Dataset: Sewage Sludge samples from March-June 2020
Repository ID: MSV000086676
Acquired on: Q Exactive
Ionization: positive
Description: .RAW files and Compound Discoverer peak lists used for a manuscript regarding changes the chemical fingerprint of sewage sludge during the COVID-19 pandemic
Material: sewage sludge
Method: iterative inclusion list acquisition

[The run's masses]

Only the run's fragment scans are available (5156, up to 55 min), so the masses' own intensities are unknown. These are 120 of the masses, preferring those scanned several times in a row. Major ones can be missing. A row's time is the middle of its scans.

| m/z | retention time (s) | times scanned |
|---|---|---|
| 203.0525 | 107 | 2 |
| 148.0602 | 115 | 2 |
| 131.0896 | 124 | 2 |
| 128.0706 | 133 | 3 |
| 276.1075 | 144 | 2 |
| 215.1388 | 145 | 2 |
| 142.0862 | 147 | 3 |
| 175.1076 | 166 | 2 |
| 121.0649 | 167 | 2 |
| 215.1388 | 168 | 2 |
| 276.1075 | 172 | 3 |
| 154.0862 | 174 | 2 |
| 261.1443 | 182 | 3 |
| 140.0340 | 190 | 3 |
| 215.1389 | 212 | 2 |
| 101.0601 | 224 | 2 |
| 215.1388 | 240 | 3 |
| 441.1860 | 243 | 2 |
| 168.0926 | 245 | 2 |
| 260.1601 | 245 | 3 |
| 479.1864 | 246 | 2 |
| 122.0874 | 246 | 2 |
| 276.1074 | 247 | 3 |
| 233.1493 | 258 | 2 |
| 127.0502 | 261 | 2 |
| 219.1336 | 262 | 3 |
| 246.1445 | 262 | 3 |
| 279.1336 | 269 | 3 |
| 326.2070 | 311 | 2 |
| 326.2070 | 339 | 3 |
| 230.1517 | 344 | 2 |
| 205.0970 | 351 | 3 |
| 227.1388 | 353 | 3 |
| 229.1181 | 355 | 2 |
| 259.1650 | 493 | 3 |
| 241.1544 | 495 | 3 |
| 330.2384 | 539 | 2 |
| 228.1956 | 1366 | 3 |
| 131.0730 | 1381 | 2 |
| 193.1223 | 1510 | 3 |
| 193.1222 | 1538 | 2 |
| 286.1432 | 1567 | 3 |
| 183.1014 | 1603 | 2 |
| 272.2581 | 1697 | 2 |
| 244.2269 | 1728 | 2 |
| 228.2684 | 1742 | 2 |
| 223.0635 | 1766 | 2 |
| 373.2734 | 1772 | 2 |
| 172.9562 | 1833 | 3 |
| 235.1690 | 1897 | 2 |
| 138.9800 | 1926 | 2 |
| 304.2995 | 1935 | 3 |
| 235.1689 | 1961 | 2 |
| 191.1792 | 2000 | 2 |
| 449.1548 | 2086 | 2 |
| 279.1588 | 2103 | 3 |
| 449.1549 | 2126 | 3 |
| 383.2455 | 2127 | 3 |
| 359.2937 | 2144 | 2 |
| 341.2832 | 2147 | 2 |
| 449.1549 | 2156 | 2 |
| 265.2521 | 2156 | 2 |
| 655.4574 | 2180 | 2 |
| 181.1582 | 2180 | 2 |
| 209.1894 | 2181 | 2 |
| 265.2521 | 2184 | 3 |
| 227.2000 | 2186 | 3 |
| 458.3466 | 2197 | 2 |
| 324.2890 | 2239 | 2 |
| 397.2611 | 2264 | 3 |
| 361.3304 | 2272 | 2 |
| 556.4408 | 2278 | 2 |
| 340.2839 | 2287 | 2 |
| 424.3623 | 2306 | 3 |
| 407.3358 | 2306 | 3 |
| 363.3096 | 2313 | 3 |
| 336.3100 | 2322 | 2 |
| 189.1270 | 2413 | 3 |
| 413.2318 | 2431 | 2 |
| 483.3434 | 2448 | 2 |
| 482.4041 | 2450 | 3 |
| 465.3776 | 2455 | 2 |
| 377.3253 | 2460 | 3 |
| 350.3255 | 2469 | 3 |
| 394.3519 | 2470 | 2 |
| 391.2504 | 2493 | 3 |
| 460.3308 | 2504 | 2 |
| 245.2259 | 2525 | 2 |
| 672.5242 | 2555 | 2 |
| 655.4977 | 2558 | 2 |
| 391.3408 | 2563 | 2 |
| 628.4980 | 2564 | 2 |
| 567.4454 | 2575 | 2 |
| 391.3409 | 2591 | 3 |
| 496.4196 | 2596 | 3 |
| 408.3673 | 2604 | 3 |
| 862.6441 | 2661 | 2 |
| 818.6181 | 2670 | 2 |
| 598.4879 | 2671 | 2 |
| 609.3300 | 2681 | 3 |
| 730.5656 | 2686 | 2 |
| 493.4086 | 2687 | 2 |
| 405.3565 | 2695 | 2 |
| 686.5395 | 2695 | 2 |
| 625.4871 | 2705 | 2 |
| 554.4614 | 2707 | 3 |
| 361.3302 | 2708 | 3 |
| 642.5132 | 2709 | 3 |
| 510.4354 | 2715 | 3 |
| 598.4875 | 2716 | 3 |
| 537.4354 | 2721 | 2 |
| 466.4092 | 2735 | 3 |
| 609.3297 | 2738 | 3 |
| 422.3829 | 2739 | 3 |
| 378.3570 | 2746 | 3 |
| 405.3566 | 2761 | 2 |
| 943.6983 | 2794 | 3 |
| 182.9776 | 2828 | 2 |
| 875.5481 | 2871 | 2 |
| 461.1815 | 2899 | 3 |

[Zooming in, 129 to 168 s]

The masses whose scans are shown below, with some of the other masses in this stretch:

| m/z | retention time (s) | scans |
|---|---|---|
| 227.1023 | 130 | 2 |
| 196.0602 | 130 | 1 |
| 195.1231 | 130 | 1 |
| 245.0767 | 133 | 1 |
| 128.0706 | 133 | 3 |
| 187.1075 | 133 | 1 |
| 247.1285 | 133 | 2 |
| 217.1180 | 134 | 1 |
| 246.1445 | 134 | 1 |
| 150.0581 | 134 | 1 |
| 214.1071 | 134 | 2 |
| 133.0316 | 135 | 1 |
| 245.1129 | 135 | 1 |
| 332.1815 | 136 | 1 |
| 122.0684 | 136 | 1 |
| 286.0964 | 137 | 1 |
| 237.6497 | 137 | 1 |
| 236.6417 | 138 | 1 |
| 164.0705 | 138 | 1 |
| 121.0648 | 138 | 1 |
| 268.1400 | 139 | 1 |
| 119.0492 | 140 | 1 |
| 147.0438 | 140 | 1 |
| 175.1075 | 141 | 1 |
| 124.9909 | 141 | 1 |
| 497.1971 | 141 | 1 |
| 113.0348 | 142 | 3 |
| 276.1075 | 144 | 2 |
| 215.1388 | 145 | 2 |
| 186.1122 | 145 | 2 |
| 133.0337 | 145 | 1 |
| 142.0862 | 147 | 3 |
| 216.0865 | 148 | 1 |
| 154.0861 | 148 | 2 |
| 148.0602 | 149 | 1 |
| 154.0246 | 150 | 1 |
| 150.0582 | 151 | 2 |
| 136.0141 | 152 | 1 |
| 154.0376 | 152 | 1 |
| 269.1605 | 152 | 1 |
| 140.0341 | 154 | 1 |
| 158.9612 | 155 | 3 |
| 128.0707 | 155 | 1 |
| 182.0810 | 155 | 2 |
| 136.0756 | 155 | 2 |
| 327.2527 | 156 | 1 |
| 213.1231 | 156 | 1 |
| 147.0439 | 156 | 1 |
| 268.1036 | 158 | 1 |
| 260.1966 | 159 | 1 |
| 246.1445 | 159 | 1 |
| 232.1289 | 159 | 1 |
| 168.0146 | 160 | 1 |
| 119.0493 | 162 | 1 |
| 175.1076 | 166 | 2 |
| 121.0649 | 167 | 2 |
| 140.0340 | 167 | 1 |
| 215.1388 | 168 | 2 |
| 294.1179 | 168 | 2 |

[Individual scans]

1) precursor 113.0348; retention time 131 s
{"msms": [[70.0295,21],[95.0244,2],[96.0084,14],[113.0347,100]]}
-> [M+H]+ of C4H4N2O2, probably Uracil, O=c1cc[nH]c(=O)[nH]1. Estimated probability 0.80. Likely class: Diazines.
Assigned peaks:
  70.0295 = C3H4NO+
  95.0244 = C4H3N2O+
  96.0084 = C4H2NO2+
  113.0347 = C4H5N2O2+ (precursor)
Candidates for C4H4N2O2 [M+H]+, with the chance of each:
  80% Uracil, O=c1cc[nH]c(=O)[nH]1
  20% not listed

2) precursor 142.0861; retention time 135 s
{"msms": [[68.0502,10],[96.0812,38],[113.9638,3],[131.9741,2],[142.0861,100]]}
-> The ion is C7H12NO2+. Estimated probability 1.00.
Assigned peaks:
  68.0502 = C4H6N+
  96.0812 = C6H10N+
  142.0861 = C7H12NO2+ (precursor)

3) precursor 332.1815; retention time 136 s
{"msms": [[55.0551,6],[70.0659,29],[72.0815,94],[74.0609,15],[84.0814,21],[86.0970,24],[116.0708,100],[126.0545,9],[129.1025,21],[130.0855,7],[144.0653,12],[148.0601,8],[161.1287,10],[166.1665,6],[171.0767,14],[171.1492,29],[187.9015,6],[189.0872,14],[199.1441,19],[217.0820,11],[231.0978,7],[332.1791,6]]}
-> Best ion formula, uncertain: C14H26N3O6+. Estimated probability 0.54.
Assigned peaks:
  55.0551 = C4H7+
  70.0659 = C4H8N+
  72.0815 = C4H10N+
  74.0609 = C3H8NO+
  84.0814 = C5H10N+
  86.0970 = C5H12N+
  116.0708 = C5H10NO2+
  126.0545 = C6H8NO2+
  129.1025 = C6H13N2O+
  144.0653 = C6H10NO3+
  148.0601 = C5H10NO4+
  161.1287 = C7H17N2O2+
  171.0767 = C7H11N2O3+
  171.1492 = C9H19N2O+
  189.0872 = C7H13N2O4+
  199.1441 = C10H19N2O2+
  217.0820 = C8H13N2O5+
  231.0978 = C9H15N2O5+
  332.1791 = C14H26N3O6+ (precursor)

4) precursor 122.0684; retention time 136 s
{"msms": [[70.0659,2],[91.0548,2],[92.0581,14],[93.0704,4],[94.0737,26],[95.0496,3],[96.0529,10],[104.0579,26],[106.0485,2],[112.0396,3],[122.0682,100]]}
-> Best ion formula, uncertain: C8H9O+. What was isolated is the M+1 isotope of that ion.

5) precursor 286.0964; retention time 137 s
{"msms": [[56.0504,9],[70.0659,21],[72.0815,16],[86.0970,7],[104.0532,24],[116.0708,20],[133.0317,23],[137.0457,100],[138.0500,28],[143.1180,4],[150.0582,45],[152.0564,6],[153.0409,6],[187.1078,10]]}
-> Candidate ion formulas, none certain: C10H16N5O3S+ 0.63. If right, neutral C10H15N5O3S, [M+H]+. Assuming C10H16N5O3S+: assigned product ions: 187.1078 C8H15N2O3+, 153.0409 C5H5N4O2+, 152.0564 C5H6N5O+, 150.0582 C5H12NO2S+, 143.1180 C7H15N2O+, 137.0457 C5H5N4O+, 133.0317 C5H9O2S+, 116.0708 C5H10NO2+, 104.0532 C4H10NS+, 86.0970 C5H12N+, 72.0815 C4H10N+, 70.0659 C4H8N+, 56.0504 C3H6N+.

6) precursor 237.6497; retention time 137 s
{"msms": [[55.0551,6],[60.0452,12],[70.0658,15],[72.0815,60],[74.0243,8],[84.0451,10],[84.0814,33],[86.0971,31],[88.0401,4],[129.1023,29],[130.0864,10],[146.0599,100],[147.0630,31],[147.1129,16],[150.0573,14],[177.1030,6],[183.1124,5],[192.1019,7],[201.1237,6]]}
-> No annotation.

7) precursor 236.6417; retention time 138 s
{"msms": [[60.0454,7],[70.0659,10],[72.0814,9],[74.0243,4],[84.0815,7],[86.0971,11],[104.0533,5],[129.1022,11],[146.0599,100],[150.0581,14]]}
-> Unknown.

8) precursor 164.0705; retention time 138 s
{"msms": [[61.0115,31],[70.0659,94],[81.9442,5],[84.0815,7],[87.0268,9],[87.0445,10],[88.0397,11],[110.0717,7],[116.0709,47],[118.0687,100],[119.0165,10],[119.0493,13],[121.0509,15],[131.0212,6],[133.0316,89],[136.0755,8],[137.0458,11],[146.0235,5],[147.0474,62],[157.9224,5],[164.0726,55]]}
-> C9H10NO2+; most likely C9H9NO2 as [M+H]+. No structure assigned.

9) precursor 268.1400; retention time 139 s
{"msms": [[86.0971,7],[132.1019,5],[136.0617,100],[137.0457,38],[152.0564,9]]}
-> C11H18N5O3+; most likely C11H17N5O3 as [M+H]+. No structure assigned. Estimated probability 0.83. Likely class: Carboxylic acids and derivatives. This scan alone may not settle the call.
Assigned peaks:
  86.0971 = C5H12N+
  132.1019 = C6H14NO2+
  136.0617 = C5H6N5+
  137.0457 = C5H5N4O+
  152.0564 = C5H6N5O+

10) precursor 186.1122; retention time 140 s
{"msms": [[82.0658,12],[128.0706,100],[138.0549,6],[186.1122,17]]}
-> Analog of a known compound (CCC(C)C(NC(C)CC(C)=O)C(=O)O); mass difference -30.0470, -C2H6. So [M+H]+ of C9H15NO3. The scaffold is a hypothesis.
Assigned peaks:
  82.0658 = C5H8N+
  128.0706 = C6H10NO2+
  186.1122 = C9H16NO3+ (precursor)

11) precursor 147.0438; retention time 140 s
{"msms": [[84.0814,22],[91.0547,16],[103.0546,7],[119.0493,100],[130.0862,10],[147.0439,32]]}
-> Comes out with scan 8, and together they fit one molecule, C9H9NO2, as [M+H]+ there and [M+H-NH3]+ here. Without that clue: Mass differences fit CO to 119.0493. Small ions: 103.0546 C8H7+, 91.0547 C7H7+, 84.0814 C5H10N+. Commonly read as 91.0547 (benzyl or tropylium), 84.0814 (lysine or pipecolate immonium), though other structures fit.

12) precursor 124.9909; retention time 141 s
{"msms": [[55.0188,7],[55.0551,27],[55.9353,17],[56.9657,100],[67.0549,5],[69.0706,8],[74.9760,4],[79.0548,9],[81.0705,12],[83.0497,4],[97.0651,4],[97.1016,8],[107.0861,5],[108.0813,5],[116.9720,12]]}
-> No annotation.

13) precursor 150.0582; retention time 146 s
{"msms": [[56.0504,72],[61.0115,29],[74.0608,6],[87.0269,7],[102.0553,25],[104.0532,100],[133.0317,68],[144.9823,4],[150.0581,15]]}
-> Methionine, C5H11NO2S, [M+H]+, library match (level 2). SMILES CSCCC(N)C(=O)O. Compound class: Organic acids and derivatives / Carboxylic acids and derivatives.
Assigned peaks:
  56.0504 = C3H6N+
  61.0115 = C2H5S+
  74.0608 = C3H8NO+
  87.0269 = C4H7S+
  102.0553 = C4H8NO2+
  104.0532 = C4H10NS+
  133.0317 = C5H9O2S+
  150.0581 = C5H12NO2S+ (precursor)

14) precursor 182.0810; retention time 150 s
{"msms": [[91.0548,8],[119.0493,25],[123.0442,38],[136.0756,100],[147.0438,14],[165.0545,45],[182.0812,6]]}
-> Putatively Tyrosine (C9H11NO3, [M+H]+): NC(Cc1ccc(O)cc1)C(=O)O.
Assigned peaks:
  91.0548 = C7H7+
  119.0493 = C8H7O+
  123.0442 = C7H7O2+
  136.0756 = C8H10NO+
  147.0438 = C9H7O2+
  165.0545 = C9H9O3+
  182.0812 = C9H12NO3+ (precursor)

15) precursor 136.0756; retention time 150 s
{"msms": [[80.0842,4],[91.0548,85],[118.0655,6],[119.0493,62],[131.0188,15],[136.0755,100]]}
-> The ion is C8H10NO+. May be an in-source fragment. Estimated probability 1.00.
Assigned peaks:
  91.0548 = C7H7+
  118.0655 = C8H8N+
  119.0493 = C8H7O+
  136.0755 = C8H10NO+ (precursor)

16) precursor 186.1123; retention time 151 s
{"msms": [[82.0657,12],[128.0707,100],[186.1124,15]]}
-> C9H16NO3+; most likely C9H15NO3 as [M+H]+. No structure assigned. Estimated probability 0.97. Likely class: Carboxylic acids and derivatives.
Assigned peaks:
  82.0657 = C5H8N+
  128.0707 = C6H10NO2+
  186.1124 = C9H16NO3+ (precursor)

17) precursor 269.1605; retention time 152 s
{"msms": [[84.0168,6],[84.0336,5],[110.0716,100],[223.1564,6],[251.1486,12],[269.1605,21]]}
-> [M+H]+ of C12H20N4O3; a weak lead is Histidinyl-Leucine, CC(C)CC(NC(=O)C(N)Cc1c[nH]cn1)C(=O)O or something close to it. Estimated probability 0.50. Likely class: Carboxylic acids and derivatives.
Assigned peaks:
  110.0716 = C5H8N3+
  223.1564 = C11H19N4O+
  269.1605 = C12H21N4O3+ (precursor)

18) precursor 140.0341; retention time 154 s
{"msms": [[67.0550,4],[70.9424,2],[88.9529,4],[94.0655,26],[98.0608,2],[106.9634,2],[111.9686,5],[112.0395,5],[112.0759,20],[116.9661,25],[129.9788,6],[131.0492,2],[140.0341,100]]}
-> Best ion formula, uncertain: C6H6NO3+. The call may need more than this one scan.

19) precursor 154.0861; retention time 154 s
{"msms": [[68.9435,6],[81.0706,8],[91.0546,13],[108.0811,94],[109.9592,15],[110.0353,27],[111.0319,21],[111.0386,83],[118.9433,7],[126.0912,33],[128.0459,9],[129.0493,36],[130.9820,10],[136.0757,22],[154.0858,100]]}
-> The ion is C8H12NO2+. Estimated probability 1.00.
Assigned peaks:
  81.0706 = C6H9+
  91.0546 = C7H7+
  108.0811 = C7H10N+
  111.0319 = C5H5NO2+•
  126.0912 = C7H12NO+
  136.0757 = C8H10NO+
  154.0858 = C8H12NO2+ (precursor)

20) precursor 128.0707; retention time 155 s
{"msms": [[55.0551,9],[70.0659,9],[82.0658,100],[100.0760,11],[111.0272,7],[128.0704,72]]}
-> The ion is C6H10NO2+. Estimated probability 1.00.
Assigned peaks:
  55.0551 = C4H7+
  70.0659 = C4H8N+
  82.0658 = C5H8N+
  100.0760 = C5H10NO+
  128.0704 = C6H10NO2+ (precursor)
Candidates, with the chance of each:
  31% O=C(O)C1=NCCCC1 as [M+H]+
  7% Isoguvacine, O=C(O)C1=CCNCC1 as [M+H]+
  4% O=C(O)C1CCC(O)CN1 as [M+H-H2O]+
  4% 4-Methylene-proline, C=C1CNC(C(=O)O)C1 as [M+H]+
  54% not listed

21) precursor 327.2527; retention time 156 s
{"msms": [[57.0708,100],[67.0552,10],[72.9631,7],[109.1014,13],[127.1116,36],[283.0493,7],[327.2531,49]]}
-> Best ion formula, uncertain: C19H35O4+.
Assigned peaks:
  57.0708 = C4H9+
  67.0552 = C5H7+
  109.1014 = C8H13+
  127.1116 = C8H15O+
  327.2531 = C19H35O4+ (precursor)

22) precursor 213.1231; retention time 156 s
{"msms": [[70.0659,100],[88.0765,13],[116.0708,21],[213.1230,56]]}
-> [M+H]+ of C10H16N2O3; a weak lead is Pro-Pro, O=C(O)C1CCCN1C(=O)C1CCCN1 or something close to it. Estimated probability 0.61.
Assigned peaks:
  70.0659 = C4H8N+
  88.0765 = C4H10NO+
  116.0708 = C5H10NO2+
  213.1230 = C10H17N2O3+ (precursor)

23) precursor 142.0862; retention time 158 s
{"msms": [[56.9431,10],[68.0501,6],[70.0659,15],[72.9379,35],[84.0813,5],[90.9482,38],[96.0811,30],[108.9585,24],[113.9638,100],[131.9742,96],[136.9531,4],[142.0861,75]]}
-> Best ion formula, uncertain: C7H12NO2+. Much of the strong signal is not assigned to this ion.

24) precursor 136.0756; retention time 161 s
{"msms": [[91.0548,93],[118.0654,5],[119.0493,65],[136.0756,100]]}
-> The ion is C8H10NO+. May be an in-source fragment. Estimated probability 1.00.
Assigned peaks:
  91.0548 = C7H7+
  118.0654 = C8H8N+
  119.0493 = C8H7O+
  136.0756 = C8H10NO+ (precursor)

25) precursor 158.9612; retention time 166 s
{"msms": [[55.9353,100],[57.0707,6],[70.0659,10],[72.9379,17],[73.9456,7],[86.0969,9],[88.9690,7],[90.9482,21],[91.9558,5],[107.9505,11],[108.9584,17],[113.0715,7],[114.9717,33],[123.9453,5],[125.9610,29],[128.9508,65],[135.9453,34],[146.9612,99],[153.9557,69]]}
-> Reads as inorganic or metal-containing ion. Estimated probability 0.80.

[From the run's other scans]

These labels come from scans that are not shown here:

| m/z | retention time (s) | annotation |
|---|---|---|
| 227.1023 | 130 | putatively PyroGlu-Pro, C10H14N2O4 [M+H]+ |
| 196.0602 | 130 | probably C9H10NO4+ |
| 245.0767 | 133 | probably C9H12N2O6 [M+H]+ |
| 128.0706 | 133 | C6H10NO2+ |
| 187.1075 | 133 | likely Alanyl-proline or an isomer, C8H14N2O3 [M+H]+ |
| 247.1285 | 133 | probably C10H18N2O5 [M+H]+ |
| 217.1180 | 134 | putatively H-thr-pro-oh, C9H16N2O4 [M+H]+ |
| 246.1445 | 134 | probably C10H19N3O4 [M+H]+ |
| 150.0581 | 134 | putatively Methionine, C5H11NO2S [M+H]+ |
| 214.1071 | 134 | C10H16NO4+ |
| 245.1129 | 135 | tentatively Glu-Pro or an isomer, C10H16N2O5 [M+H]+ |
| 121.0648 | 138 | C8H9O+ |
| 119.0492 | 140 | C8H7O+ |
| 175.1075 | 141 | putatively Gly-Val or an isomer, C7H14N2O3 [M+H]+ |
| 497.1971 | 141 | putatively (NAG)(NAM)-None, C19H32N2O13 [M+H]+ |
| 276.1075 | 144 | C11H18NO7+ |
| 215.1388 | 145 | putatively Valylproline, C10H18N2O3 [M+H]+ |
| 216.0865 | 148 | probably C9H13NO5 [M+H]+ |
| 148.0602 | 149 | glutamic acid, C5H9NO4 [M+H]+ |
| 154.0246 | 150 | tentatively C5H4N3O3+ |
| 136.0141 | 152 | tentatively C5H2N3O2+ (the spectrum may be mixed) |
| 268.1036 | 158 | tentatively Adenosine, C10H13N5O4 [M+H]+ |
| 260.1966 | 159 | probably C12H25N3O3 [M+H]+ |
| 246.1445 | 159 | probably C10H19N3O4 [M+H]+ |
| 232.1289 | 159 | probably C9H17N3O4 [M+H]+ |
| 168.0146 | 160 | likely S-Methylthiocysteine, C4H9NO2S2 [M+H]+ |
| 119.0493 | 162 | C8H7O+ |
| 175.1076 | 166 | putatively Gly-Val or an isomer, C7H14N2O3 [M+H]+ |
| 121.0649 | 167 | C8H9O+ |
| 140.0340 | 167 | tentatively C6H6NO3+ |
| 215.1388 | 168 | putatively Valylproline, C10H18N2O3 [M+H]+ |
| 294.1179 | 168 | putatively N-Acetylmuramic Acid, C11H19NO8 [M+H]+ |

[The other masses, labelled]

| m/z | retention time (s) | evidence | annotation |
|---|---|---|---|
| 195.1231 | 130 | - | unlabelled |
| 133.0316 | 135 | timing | probably [M+H-NH3]+ of the molecule that gives 150.0581 (putatively Methionine) |
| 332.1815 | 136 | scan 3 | tentatively C14H26N3O6+ |
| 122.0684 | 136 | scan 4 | perhaps an isotope peak of C8H9O+ |
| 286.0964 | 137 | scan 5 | unlabelled |
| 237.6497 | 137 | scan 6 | unlabelled |
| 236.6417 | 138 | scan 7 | unlabelled |
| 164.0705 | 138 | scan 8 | probably C9H9NO2 [M+H]+ |
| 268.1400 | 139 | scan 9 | probably C11H17N5O3 [M+H]+ |
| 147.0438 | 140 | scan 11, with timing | probably [M+H-NH3]+ of the molecule that gives 164.0705 (C9H9NO2) |
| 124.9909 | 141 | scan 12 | unlabelled |
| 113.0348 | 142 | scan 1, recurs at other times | likely Uracil, C4H4N2O2 [M+H]+ (perhaps background, or a peak's tail) |
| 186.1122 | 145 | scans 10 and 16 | probably C9H15NO3 [M+H]+ |
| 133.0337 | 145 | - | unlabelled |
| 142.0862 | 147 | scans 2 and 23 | C7H12NO2+ |
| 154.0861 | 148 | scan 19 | C8H12NO2+ |
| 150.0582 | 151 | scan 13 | putatively Methionine, C5H11NO2S [M+H]+ |
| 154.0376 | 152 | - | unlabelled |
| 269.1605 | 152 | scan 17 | tentatively Histidinyl-Leucine or an isomer, C12H20N4O3 [M+H]+ |
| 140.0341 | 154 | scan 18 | tentatively C6H6NO3+ |
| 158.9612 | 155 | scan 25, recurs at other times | probably an inorganic or metal-containing ion (perhaps background, or a peak's tail) |
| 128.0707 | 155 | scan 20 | C6H10NO2+ |
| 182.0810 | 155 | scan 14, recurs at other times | putatively Tyrosine, C9H11NO3 [M+H]+ (perhaps background, or a peak's tail) |
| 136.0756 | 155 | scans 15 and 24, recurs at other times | C8H10NO+ (perhaps background, or a peak's tail) |
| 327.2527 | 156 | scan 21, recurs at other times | tentatively C19H35O4+ (perhaps background, or a peak's tail) |
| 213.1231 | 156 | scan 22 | tentatively Pro-Pro or an isomer, C10H16N2O3 [M+H]+ |
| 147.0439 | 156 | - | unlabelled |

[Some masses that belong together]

- At 134 s, 2 masses probably come from one molecule, putatively Methionine (C5H11NO2S): 150.0581 [M+H]+ and 133.0316 [M+H-NH3]+.
- At 138 s, 2 masses probably come from one molecule, C9H9NO2: 164.0705 [M+H]+ and 147.0438 [M+H-NH3]+.